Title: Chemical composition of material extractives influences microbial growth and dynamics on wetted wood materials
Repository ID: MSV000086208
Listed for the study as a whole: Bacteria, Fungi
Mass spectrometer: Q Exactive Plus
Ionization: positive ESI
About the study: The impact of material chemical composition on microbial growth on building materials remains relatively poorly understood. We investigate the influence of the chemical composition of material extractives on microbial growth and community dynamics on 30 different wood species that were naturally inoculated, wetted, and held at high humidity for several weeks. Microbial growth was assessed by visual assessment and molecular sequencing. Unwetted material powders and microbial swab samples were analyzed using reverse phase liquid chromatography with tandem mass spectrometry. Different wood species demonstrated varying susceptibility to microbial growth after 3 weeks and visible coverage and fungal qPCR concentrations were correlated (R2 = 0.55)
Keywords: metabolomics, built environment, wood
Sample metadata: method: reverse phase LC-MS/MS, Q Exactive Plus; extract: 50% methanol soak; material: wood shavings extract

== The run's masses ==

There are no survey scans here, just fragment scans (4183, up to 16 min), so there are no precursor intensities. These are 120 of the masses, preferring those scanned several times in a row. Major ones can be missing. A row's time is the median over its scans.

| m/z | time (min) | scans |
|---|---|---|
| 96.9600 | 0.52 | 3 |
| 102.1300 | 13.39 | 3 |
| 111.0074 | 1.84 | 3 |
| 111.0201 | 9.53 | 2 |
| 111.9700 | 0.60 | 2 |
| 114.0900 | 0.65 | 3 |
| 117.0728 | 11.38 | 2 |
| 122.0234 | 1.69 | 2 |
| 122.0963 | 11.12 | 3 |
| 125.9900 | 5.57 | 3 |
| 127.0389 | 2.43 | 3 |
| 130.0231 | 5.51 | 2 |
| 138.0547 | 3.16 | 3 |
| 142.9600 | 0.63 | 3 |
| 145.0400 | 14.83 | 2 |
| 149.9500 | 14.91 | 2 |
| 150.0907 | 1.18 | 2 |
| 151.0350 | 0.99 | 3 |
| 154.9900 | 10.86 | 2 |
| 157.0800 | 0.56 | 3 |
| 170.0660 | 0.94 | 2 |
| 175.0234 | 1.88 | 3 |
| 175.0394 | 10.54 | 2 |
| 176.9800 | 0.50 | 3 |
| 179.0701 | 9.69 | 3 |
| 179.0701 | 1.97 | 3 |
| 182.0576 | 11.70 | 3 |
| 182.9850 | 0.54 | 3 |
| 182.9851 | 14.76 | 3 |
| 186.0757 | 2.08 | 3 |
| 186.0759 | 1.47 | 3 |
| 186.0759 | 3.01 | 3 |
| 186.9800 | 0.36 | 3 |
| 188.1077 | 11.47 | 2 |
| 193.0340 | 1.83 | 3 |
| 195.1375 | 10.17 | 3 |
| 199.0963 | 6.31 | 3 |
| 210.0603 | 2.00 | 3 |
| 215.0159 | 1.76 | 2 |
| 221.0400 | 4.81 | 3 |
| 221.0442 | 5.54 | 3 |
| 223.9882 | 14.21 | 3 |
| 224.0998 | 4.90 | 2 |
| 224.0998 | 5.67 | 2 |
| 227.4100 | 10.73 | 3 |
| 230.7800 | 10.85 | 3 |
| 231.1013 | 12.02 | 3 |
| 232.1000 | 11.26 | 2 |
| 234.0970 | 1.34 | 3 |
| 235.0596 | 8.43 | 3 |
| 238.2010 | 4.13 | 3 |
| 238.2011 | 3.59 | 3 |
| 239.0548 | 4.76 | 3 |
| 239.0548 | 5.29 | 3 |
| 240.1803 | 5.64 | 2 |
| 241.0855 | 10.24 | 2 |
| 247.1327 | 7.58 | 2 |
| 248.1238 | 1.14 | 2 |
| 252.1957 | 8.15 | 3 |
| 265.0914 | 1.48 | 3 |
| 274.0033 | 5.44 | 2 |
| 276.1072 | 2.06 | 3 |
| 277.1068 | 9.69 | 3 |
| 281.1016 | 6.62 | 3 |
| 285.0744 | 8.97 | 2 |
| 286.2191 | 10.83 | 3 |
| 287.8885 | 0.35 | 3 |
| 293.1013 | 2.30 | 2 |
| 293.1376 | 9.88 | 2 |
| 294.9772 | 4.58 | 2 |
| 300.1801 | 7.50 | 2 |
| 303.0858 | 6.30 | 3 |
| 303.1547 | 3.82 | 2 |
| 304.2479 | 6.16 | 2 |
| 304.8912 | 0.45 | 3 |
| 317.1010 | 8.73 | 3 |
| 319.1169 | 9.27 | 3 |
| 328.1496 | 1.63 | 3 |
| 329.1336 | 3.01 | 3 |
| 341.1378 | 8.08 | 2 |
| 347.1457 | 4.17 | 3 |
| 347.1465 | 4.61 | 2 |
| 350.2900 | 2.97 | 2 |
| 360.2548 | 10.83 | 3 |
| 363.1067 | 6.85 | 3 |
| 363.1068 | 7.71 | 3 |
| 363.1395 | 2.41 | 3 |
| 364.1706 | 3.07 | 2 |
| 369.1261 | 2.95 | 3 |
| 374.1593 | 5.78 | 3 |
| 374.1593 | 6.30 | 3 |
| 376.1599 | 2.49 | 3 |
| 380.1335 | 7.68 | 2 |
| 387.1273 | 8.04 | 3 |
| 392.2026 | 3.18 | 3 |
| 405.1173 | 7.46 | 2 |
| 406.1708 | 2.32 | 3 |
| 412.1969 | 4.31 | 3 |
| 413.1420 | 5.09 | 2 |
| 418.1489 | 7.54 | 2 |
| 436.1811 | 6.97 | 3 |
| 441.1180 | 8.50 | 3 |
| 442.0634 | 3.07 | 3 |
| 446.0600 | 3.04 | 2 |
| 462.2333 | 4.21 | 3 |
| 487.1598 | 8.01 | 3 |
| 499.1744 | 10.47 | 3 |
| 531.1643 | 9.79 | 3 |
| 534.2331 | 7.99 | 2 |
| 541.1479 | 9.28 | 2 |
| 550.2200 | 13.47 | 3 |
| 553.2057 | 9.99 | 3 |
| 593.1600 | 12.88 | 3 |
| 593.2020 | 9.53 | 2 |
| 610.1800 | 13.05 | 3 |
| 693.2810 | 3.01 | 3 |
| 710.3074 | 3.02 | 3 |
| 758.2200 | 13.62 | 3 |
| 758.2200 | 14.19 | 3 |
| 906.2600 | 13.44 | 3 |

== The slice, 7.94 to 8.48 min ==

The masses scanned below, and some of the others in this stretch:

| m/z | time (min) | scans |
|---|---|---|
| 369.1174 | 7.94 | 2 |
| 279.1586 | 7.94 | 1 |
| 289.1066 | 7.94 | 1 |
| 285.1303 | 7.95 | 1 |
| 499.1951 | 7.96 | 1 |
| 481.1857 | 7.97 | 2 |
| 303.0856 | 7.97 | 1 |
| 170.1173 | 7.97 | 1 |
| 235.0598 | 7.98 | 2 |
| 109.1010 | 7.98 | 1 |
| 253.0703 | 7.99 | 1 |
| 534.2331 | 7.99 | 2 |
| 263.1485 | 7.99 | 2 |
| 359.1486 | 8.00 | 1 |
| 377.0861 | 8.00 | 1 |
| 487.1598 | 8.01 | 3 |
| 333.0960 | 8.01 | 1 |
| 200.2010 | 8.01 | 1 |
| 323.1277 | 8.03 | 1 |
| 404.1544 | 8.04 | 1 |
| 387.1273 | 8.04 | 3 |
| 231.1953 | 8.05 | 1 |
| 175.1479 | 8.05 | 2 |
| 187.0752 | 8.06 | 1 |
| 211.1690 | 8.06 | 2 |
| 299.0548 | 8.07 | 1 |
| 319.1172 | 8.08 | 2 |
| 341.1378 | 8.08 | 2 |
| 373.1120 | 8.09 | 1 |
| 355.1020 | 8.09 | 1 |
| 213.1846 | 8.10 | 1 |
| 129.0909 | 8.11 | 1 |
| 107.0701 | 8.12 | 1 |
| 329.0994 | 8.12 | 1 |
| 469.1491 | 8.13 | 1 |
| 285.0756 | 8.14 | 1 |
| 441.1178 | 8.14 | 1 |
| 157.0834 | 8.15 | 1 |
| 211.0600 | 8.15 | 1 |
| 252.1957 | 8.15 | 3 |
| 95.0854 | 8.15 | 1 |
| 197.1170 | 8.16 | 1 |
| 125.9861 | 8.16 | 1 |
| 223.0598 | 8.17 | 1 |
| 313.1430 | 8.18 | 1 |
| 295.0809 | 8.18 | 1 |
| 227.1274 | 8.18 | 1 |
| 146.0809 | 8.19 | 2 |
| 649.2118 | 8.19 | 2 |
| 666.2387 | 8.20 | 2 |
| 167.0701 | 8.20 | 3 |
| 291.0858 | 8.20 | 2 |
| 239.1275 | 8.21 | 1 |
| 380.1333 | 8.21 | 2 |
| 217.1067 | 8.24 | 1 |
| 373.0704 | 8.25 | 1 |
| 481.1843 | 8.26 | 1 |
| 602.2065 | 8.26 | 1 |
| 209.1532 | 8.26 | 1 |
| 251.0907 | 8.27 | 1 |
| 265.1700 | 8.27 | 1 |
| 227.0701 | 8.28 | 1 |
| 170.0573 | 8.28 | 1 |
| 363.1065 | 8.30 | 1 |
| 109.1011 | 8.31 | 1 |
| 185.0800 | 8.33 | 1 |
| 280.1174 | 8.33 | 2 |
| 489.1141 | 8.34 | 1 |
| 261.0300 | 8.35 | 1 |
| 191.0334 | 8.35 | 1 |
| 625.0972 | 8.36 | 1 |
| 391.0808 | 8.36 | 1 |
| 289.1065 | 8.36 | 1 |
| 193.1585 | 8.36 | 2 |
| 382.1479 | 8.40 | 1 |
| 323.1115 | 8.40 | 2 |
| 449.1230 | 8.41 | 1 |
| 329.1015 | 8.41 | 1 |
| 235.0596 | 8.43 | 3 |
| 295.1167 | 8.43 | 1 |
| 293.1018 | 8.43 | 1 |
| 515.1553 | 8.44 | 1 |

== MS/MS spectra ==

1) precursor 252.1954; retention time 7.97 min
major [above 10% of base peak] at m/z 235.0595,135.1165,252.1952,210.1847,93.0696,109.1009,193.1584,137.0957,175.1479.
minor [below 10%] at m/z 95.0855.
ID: Best ion formula, uncertain: C15H26NO2+. (p = 0.79).
Peak formulas, by exact mass: 93.0696 C7H9+; 95.0855 C7H11+; 109.1009 C8H13+; 135.1165 C10H15+; 137.0957 C9H13O+; 175.1479 C13H19+ (C2H7NO2 lost); 193.1584 C13H21O+ (C2H5NO lost); 210.1847 C13H24NO+ (C2H2O lost); 252.1952 C15H26NO2+ (precursor)

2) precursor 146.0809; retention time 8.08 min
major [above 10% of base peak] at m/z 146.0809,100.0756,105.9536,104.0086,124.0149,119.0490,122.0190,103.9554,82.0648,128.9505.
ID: Ion C6H12NO3+, likely [M+H]+ of C6H11NO3; structure open.

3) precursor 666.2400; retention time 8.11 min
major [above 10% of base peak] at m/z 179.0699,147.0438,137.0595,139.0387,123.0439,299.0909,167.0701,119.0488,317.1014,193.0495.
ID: Ion C31H40NO15+, likely [M+NH4]+ of C31H36O15; structure open. (p = 0.96).
Peak formulas, by exact mass: 119.0488 C8H7O+; 123.0439 C7H7O2+; 137.0595 C8H9O2+; 139.0387 C7H7O3+; 147.0438 C9H7O2+; 167.0701 C9H11O3+; 179.0699 C10H11O3+; 193.0495 C10H9O4+; 299.0909 C17H15O5+; 317.1014 C17H17O6+

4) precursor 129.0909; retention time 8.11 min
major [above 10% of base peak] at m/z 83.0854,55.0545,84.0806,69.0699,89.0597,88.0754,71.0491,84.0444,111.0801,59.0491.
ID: Mass differences fit H2O to 111.0801, CH2O2 to 83.0854, C2H4O2 to 69.0699. By mass alone: 89.0597 C4H9O2+, 88.0754 C4H10NO+, 84.0806 C5H10N+, 84.0444 C4H6NO+, 83.0854 C6H11+, 69.0699 C5H9+, 59.0491 C3H7O+, 55.0545 C4H7+. Commonly read as 89.0597 (polyethylene glycol unit), 84.0806 (lysine or pipecolate immonium), 84.0444 (glutamate or glutamine fragment), though other structures fit.

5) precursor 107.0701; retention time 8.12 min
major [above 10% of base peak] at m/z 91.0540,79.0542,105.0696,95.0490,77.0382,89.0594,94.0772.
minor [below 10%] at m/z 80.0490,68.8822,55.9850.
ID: The ion is C4H11O3+. This scan alone may not settle the call.

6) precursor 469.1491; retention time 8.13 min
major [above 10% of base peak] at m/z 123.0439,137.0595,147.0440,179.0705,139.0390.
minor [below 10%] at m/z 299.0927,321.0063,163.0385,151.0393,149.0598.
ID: Ion C25H25O9+, likely [M+H]+ of C25H24O9; structure open. (p = 0.95).
Peak formulas, by exact mass: 123.0439 C7H7O2+; 137.0595 C8H9O2+; 139.0390 C7H7O3+; 147.0440 C9H7O2+; 149.0598 C9H9O2+; 151.0393 C8H7O3+; 163.0385 C9H7O3+; 179.0705 C10H11O3+; 299.0927 C17H15O5+

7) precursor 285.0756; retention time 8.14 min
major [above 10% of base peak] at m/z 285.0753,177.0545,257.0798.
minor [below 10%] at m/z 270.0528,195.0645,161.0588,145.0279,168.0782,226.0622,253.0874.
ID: Ion C16H13O5+, likely [M+H]+ of C16H12O5; structure open. (p = 0.72).
Peak formulas, by exact mass: 145.0279 C9H5O2+; 161.0588 C10H9O2+; 177.0545 C10H9O3+; 257.0798 C15H13O4+ (CO lost); 285.0753 C16H13O5+ (precursor)

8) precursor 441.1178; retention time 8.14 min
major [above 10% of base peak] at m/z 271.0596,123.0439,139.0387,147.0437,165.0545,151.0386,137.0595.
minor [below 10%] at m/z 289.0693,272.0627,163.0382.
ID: Ion C23H21O9+, likely [M+H]+ of C23H20O9; structure open. (p = 0.93).
Peak formulas, by exact mass: 123.0439 C7H7O2+; 137.0595 C8H9O2+; 139.0387 C7H7O3+; 147.0437 C9H7O2+; 151.0386 C8H7O3+; 163.0382 C9H7O3+; 165.0545 C9H9O3+; 271.0596 C15H11O5+; 289.0693 C15H13O6+

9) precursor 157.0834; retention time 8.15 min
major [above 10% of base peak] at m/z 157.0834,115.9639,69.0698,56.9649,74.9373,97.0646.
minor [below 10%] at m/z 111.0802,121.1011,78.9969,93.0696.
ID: Best ion formula, uncertain: C6H14NaO3+. Another ion of the same compound would help confirm this.

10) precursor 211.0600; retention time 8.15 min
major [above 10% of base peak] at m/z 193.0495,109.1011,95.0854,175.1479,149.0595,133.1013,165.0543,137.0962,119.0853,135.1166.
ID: Ion C10H11O5+, likely [M+H]+ of C10H10O5; structure open. (p = 0.83).
Peak formulas, by exact mass: 95.0854 C7H11+; 149.0595 C9H9O2+ (CH2O3 lost); 165.0543 C9H9O3+ (CH2O2 lost); 193.0495 C10H9O4+ (H2O lost)

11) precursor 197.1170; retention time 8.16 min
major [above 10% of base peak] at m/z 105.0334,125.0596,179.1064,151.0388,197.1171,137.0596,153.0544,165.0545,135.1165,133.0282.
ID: Ion C11H17O3+, likely [M+H]+ of C11H16O3; structure open. (p = 0.85).
Peak formulas, by exact mass: 105.0334 C7H5O+; 125.0596 C7H9O2+ (C4H8O lost); 135.1165 C10H15+ (CH2O3 lost); 137.0596 C8H9O2+ (C3H8O lost); 153.0544 C8H9O3+ (C3H8 lost); 179.1064 C11H15O2+ (H2O lost); 197.1171 C11H17O3+ (precursor)
Chance of each structure for C11H16O3 [M+H]+: Loliolide, CC1(C)CC(O)CC2(C)OC(=O)C=C12 0.44; 3-hydroxyadamantane-1-carboxylic acid, O=C(O)C12CC3CC(CC(O)(C3)C1)C2 0.03; none of these 0.53

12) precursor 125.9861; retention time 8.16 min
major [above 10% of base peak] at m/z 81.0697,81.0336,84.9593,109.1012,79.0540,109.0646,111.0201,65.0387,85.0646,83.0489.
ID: No confident match or formula.

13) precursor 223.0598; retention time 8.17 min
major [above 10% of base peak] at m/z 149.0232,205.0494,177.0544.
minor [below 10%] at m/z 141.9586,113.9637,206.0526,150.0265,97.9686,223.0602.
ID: Ion C11H11O5+, likely [M+H]+ of C11H10O5; structure open. This scan alone may not settle the call. (p = 0.74).
Peak formulas, by exact mass: 149.0232 C8H5O3+ (C3H6O2 lost); 177.0544 C10H9O3+ (CH2O2 lost); 205.0494 C11H9O4+ (H2O lost); 223.0602 C11H11O5+ (precursor)

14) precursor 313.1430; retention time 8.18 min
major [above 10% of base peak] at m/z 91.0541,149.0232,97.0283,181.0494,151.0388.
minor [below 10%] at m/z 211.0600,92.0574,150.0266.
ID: [M+H]+ of C19H20O4: Benzyl butyl phthalate, CCCCOC(=O)c1ccccc1C(=O)OCc1ccccc1, or an isomer much like it. (p = 0.94).
Peak formulas, by exact mass: 91.0541 C7H7+; 97.0283 C5H5O2+; 149.0232 C8H5O3+; 151.0388 C8H7O3+; 181.0494 C9H9O4+
Chance of each structure for C19H20O4 [M+H]+: Benzyl butyl phthalate, CCCCOC(=O)c1ccccc1C(=O)OCc1ccccc1 0.46; none of these 0.54

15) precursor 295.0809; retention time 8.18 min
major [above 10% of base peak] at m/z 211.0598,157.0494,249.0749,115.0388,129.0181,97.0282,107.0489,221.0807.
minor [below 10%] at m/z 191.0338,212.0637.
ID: The ion is C14H15O7+. (p = 0.97).
Peak formulas, by exact mass: 97.0282 C5H5O2+; 107.0489 C7H7O+; 115.0388 C5H7O3+; 129.0181 C5H5O4+; 157.0494 C7H9O4+; 191.0338 C10H7O4+; 211.0598 C10H11O5+ (C4H4O2 lost); 221.0807 C12H13O4+ (C2H2O3 lost); 249.0749 C13H13O5+ (CH2O2 lost)

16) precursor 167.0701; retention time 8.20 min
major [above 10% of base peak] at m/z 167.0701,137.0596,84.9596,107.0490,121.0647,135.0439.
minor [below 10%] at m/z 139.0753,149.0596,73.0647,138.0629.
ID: Ion C9H11O3+, likely [M+H]+ of C9H10O3; structure open. This scan alone may not settle the call. (p = 0.81).
Peak formulas, by exact mass: 107.0490 C7H7O+ (C2H4O2 lost); 121.0647 C8H9O+ (CH2O2 lost); 135.0439 C8H7O2+ (CH4O lost); 137.0596 C8H9O2+ (CH2O lost); 139.0753 C8H11O2+ (CO lost); 149.0596 C9H9O2+ (H2O lost)
Chance of each structure for C9H10O3 [M+H]+: COC(C(=O)O)c1ccccc1 0.29; Mandelic Acid, Methyl Ester, COC(=O)C(O)c1ccccc1 0.09; O=C(O)CC(O)c1ccccc1 0.03; none of these 0.59

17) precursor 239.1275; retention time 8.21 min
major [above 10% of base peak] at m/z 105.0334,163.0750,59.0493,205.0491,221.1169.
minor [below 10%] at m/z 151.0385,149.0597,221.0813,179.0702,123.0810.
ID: Ion C13H19O4+, likely [M+H]+ of C13H18O4; structure open. (p = 0.94).
Peak formulas, by exact mass: 59.0493 C3H7O+; 105.0334 C7H5O+; 123.0810 C8H11O+; 149.0597 C9H9O2+ (C4H10O2 lost); 151.0385 C8H7O3+ (C5H12O lost); 163.0750 C10H11O2+ (C3H8O2 lost); 179.0702 C10H11O3+ (C3H8O lost); 221.1169 C13H17O3+ (H2O lost)
Chance of each structure for C13H18O4 [M+H]+: 2-[2-(2-methoxyethoxy)ethoxy]-1-phenylethanone, COCCOCCOCC(=O)c1ccccc1 0.14; 1-(2-hydroxypropoxy)propan-2-yl benzoate, CC(O)COCC(C)OC(=O)c1ccccc1 0.09; none of these 0.77

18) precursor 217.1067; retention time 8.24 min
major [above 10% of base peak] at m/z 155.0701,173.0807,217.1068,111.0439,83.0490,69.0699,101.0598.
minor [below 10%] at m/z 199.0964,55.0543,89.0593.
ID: The ion is C10H17O5+. (p = 0.99).
Peak formulas, by exact mass: 55.0543 C4H7+; 69.0699 C5H9+; 83.0490 C5H7O+; 89.0593 C4H9O2+; 101.0598 C5H9O2+; 111.0439 C6H7O2+; 155.0701 C8H11O3+ (C2H6O2 lost); 173.0807 C8H13O4+ (C2H4O lost); 199.0964 C10H15O4+ (H2O lost); 217.1068 C10H17O5+ (precursor)

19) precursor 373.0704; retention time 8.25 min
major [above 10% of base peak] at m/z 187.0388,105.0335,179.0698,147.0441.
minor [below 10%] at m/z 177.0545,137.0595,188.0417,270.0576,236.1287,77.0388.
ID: Possibly a dimer of the ion at 187.0388. Tentative formulas, best first: C14H17N2O8S+ 0.44.

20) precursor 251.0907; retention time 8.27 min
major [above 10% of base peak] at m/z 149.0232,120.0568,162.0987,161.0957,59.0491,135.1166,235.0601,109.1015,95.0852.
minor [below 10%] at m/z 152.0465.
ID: Ion C13H15O5+, likely [M+H]+ of C13H14O5; structure open. (p = 0.85).
Peak formulas, by exact mass: 59.0491 C3H7O+; 95.0852 C7H11+; 135.1166 C10H15+; 149.0232 C8H5O3+; 161.0957 C11H13O+ (C2H2O4 lost); 235.0601 C12H11O5+ (CH4 lost)

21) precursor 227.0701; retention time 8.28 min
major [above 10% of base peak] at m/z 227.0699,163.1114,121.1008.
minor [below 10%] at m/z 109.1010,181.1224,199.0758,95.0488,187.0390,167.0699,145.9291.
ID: Best ion formula, uncertain: C14H11O3+. Possibly formed in the source.

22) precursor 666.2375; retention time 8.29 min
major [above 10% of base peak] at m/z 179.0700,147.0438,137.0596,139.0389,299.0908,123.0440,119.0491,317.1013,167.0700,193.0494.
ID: Ion C31H40NO15+, likely [M+NH4]+ of C31H36O15; structure open. (p = 0.96).
Peak formulas, by exact mass: 119.0491 C8H7O+; 123.0440 C7H7O2+; 137.0596 C8H9O2+; 139.0389 C7H7O3+; 147.0438 C9H7O2+; 167.0700 C9H11O3+; 179.0700 C10H11O3+; 193.0494 C10H9O4+; 299.0908 C17H15O5+; 317.1013 C17H17O6+

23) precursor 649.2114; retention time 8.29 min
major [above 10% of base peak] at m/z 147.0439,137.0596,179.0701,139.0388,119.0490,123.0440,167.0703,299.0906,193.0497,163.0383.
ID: Appears at about the same time as scan 3, and the two masses fit one molecule, C31H36O15, as [M+NH4]+ there and [M+H]+ here. Tentatively COc1cc(C(c2c(O)cc(O)c3c2OC(c2ccc(O)c(O)c2)C(O)C3)C(CO)OC2OC(CO)C(O)C(O)C2O)ccc1O or a related isomer (C31H36O15, [M+H]+). (p = 0.51).
Peak formulas, by exact mass: 119.0490 C8H7O+; 123.0440 C7H7O2+; 137.0596 C8H9O2+; 139.0388 C7H7O3+; 147.0439 C9H7O2+; 163.0383 C9H7O3+; 167.0703 C9H11O3+; 179.0701 C10H11O3+; 193.0497 C10H9O4+; 299.0906 C17H15O5+

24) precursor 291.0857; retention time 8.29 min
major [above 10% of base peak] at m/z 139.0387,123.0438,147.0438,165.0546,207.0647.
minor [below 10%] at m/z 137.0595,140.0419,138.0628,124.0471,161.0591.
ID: Neutral formula C15H14O6 ([M+H]+); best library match epicatechin, SMILES Oc1cc(O)c2c(c1)OC(c1ccc(O)c(O)c1)C(O)C2. Alternative with the same formula: 3`,4,4`,5,7-Pentahydroxyflavan (Oc1cc(O)c2c(c1)OC(c1ccc(O)c(O)c1)CC2O).
Peak formulas, by exact mass: 123.0438 C7H7O2+; 139.0387 C7H7O3+; 147.0438 C9H7O2+; 161.0591 C10H9O2+; 165.0546 C9H9O3+; 207.0647 C11H11O4+ (C4H4O2 lost)

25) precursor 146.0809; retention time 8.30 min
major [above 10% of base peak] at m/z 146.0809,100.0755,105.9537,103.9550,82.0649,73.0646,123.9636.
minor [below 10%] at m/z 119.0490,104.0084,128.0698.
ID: Ion C6H12NO3+, likely [M+H]+ of C6H11NO3; structure open. (p = 0.96).
Peak formulas, by exact mass: 73.0646 C4H9O+ (C2H3NO2 lost); 82.0649 C5H8N+ (CH2O2 + H2O lost); 100.0755 C5H10NO+ (CH2O2 lost); 128.0698 C6H10NO2+ (H2O lost); 146.0809 C6H12NO3+ (precursor)
Chance of each structure for C6H11NO3 [M+H]+: CN1CC(O)CC1C(=O)O 0.05; O=C(O)C1CCC(O)CN1 0.05; O=C(O)C1CC(O)CCN1 0.03; none of these 0.87

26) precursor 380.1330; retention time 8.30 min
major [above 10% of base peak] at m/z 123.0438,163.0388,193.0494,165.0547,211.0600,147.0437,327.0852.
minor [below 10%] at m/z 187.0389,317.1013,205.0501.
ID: Ion C18H22NO8+, likely [M+NH4]+ of C18H18O8; structure open. (p = 0.99). Class: Flavonoids.
Peak formulas, by exact mass: 123.0438 C7H7O2+; 147.0437 C9H7O2+; 163.0388 C9H7O3+; 165.0547 C9H9O3+; 187.0389 C11H7O3+; 193.0494 C10H9O4+; 205.0501 C11H9O4+; 211.0600 C10H11O5+; 317.1013 C17H17O6+ (CH5NO2 lost); 327.0852 C18H15O6+ (2 H2O + NH3 lost)

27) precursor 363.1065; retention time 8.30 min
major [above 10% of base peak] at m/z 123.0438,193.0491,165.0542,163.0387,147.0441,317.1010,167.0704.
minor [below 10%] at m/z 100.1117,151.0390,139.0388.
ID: Ion C18H19O8+, likely [M+H]+ of C18H18O8; structure open. (p = 0.94).
Peak formulas, by exact mass: 123.0438 C7H7O2+; 139.0388 C7H7O3+; 147.0441 C9H7O2+; 151.0390 C8H7O3+; 163.0387 C9H7O3+; 165.0542 C9H9O3+; 167.0704 C9H11O3+; 193.0491 C10H9O4+; 317.1010 C17H17O6+ (CH2O2 lost)
Chance of each structure for C18H18O8 [M+H]+: O=C(O)CCc1c(O)cc(O)c2c1OC(c1ccc(O)c(O)c1)C(O)C2 (in silico) 0.09; COC(=O)Cc1c(O)cc(O)c2c1OC(c1ccc(O)c(O)c1)C(O)C2 0.06; none of these 0.85

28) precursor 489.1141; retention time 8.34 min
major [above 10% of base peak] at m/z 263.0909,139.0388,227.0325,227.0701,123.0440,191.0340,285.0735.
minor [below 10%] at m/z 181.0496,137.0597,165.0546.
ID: Best ion formula, uncertain: C20H26O12P+. (p = 0.53).
Peak formulas, by exact mass: 123.0440 C7H7O2+; 137.0597 C8H9O2+; 139.0388 C7H7O3+; 165.0546 C9H9O3+; 181.0496 C9H9O4+; 191.0340 C10H7O4+; 227.0701 C14H11O3+
Chance of each structure for C20H25O12P [M+H]+: CC(C)(O)C1Cc2cc3ccc(=O)oc3c(OC3OC(COP(=O)(O)O)CC(O)C3O)c2O1 (in silico) 0.14; none of these 0.86

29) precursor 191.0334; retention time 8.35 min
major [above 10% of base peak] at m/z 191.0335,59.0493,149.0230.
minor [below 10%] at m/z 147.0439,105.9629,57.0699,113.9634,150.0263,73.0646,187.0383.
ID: Ion C10H7O4+, likely [M+H]+ of C10H6O4; structure open.

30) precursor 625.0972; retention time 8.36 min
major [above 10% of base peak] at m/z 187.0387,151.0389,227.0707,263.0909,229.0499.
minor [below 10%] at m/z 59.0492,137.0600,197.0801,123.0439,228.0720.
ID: By mass alone: 59.0492 C3H7O+. Tentative formulas, best first: C33H21O13+ 0.28.

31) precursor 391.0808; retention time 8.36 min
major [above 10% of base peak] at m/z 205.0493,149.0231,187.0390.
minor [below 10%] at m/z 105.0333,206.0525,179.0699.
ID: Tentative formulas, best first: C14H19N2O9S+ 0.16.

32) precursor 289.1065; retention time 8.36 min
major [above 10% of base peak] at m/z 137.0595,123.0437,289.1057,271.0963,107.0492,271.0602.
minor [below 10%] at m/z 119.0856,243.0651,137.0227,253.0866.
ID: Ion C16H17O5+, likely [M+H]+ of C16H16O5; structure open. (p = 0.96).
Peak formulas, by exact mass: 107.0492 C7H7O+; 119.0856 C9H11+; 123.0437 C7H7O2+; 137.0227 C7H5O3+; 137.0595 C8H9O2+; 243.0651 C14H11O4+ (C2H6O lost); 253.0866 C16H13O3+ (2 H2O lost); 271.0963 C16H15O4+ (H2O lost); 289.1057 C16H17O5+ (precursor)

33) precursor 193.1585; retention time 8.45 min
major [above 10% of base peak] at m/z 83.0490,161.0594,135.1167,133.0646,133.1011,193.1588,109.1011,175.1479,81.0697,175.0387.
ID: The ion is C13H21O+. (p = 1.00).
Peak formulas, by exact mass: 81.0697 C6H9+; 83.0490 C5H7O+; 109.1011 C8H13+ (C5H8O lost); 133.1011 C10H13+ (C3H8O lost); 135.1167 C10H15+ (C3H6O lost); 175.1479 C13H19+ (H2O lost); 193.1588 C13H21O+ (precursor)

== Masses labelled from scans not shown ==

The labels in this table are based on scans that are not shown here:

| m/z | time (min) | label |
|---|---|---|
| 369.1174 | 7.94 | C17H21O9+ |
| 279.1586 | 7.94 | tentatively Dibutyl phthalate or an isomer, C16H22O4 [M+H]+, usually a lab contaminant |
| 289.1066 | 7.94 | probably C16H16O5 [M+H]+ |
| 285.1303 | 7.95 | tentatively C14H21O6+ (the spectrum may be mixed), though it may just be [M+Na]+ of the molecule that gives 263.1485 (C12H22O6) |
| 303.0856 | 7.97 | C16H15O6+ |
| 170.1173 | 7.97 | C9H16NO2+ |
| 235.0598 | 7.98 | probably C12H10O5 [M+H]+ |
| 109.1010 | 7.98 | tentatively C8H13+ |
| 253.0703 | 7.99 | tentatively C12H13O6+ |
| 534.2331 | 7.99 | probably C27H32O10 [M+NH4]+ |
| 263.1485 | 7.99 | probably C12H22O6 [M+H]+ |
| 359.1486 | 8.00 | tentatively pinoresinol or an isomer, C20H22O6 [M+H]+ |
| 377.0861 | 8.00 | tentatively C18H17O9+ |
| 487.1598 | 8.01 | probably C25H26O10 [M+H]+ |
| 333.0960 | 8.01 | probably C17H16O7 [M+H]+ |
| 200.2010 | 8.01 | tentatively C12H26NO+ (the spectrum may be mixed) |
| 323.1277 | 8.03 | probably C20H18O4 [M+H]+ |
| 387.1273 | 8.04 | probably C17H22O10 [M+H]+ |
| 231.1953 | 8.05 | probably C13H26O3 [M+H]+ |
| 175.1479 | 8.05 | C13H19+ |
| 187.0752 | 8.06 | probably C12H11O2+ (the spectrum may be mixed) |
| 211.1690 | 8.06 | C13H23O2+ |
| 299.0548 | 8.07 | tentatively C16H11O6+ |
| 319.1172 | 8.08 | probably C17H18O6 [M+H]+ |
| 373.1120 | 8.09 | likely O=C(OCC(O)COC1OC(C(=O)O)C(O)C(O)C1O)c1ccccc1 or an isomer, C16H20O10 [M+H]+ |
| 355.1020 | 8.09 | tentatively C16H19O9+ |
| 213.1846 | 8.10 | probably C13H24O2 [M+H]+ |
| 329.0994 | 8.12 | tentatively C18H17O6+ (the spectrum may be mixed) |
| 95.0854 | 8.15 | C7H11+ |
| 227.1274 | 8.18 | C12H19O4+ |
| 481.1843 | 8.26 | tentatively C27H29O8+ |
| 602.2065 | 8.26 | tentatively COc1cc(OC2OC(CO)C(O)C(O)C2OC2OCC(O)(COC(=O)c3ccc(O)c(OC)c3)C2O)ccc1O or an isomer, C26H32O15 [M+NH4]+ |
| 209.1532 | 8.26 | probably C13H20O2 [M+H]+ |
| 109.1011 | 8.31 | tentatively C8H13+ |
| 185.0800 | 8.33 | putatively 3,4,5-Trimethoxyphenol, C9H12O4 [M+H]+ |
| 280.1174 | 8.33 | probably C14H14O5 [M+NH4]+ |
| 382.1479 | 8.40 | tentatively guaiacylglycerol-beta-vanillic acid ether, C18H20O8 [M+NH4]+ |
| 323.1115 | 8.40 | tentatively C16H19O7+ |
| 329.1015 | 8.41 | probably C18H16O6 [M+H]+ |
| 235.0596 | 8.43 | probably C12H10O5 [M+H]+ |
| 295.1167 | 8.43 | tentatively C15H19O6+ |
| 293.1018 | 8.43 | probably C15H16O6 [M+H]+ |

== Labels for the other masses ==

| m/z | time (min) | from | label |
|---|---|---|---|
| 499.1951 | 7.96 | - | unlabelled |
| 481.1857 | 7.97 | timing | probably [M+H-2H2O]+ of the molecule that gives 534.2331 (C27H32O10) |
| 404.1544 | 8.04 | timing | probably [M+NH4]+ of the molecule that gives 387.1273 (C17H22O10) |
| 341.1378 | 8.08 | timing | probably [M+H-H2O]+ of the molecule that gives 359.1486 (tentatively pinoresinol or an isomer) |
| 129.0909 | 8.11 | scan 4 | unlabelled |
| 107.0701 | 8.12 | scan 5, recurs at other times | probably C4H11O3+ (perhaps background, or a peak's tail) |
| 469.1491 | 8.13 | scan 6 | probably C25H24O9 [M+H]+ |
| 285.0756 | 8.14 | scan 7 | probably C16H12O5 [M+H]+ |
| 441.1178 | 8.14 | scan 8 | probably C23H20O9 [M+H]+ |
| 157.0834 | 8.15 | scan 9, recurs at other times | tentatively C6H14NaO3+ (perhaps background, or a peak's tail) |
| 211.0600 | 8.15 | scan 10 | probably C10H10O5 [M+H]+ |
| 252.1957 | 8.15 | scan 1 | tentatively C15H26NO2+ |
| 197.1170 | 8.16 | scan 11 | probably C11H16O3 [M+H]+ |
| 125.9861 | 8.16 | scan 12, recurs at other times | unlabelled (perhaps background, or a peak's tail) |
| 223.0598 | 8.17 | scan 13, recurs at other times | probably C11H10O5 [M+H]+ (perhaps background, or a peak's tail) |
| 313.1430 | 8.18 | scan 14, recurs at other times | Benzyl butyl phthalate or an isomer, C19H20O4 [M+H]+, usually a lab contaminant (perhaps background, or a peak's tail) |
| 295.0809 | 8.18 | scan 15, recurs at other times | C14H15O7+ (perhaps background, or a peak's tail) |
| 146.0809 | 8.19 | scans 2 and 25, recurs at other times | probably C6H11NO3 [M+H]+ (perhaps background, or a peak's tail) |
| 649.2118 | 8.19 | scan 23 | tentatively COc1cc(C(c2c(O)cc(O)c3c2OC(c2ccc(O)c(O)c2)C(O)C3)C(CO)OC2OC(CO)C(O)C(O)C2O)ccc1O or an isomer, C31H36O15 [M+H]+ |
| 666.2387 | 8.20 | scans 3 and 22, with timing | probably [M+NH4]+ of the molecule that gives 649.2118 (C31H36O15) |
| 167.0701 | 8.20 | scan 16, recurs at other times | probably C9H10O3 [M+H]+ (perhaps background, or a peak's tail) |
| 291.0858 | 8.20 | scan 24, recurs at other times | putatively epicatechin or an isomer, C15H14O6 [M+H]+ (perhaps background, or a peak's tail) |
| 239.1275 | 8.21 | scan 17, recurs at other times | probably C13H18O4 [M+H]+ (perhaps background, or a peak's tail) |
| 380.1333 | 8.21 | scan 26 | probably C18H18O8 [M+NH4]+ |
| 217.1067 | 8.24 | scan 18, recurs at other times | C10H17O5+ (perhaps background, or a peak's tail) |
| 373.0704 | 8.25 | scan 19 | unlabelled |
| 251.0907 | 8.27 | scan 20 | probably C13H14O5 [M+H]+ |
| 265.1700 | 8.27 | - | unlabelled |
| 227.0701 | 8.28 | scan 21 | tentatively C14H11O3+ |
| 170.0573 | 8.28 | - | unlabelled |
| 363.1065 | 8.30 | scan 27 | probably C18H18O8 [M+H]+ |
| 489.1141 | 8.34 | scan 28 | tentatively C20H26O12P+ |
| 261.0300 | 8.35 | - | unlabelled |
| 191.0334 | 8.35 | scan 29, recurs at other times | probably C10H6O4 [M+H]+ (perhaps background, or a peak's tail) |
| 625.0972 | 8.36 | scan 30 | unlabelled |
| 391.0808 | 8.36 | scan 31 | unlabelled |
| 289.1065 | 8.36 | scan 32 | probably C16H16O5 [M+H]+ |
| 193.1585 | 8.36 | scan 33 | C13H21O+ |
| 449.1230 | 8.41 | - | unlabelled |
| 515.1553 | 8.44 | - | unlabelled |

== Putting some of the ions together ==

- At 7.99 min, 2 masses probably come from one molecule, C27H32O10: 534.2331 [M+NH4]+ and 481.1857 [M+H-2H2O]+.
- At 8.00 min, 2 masses probably come from one molecule, tentatively pinoresinol or an isomer (C20H22O6): 359.1486 [M+H]+ and 341.1378 [M+H-H2O]+.
- At 8.04 min, 2 masses probably come from one molecule, C17H22O10: 387.1273 [M+H]+ and 404.1544 [M+NH4]+.
- At 8.19 min, 2 masses probably come from one molecule, tentatively COc1cc(C(c2c(O)cc(O)c3c2OC(c2ccc(O)c(O)c2)C(O)C3)C(CO)OC2OC(CO)C(O)C(O)C2O)ccc1O or an isomer (C31H36O15): 649.2118 [M+H]+ and 666.2387 [M+NH4]+.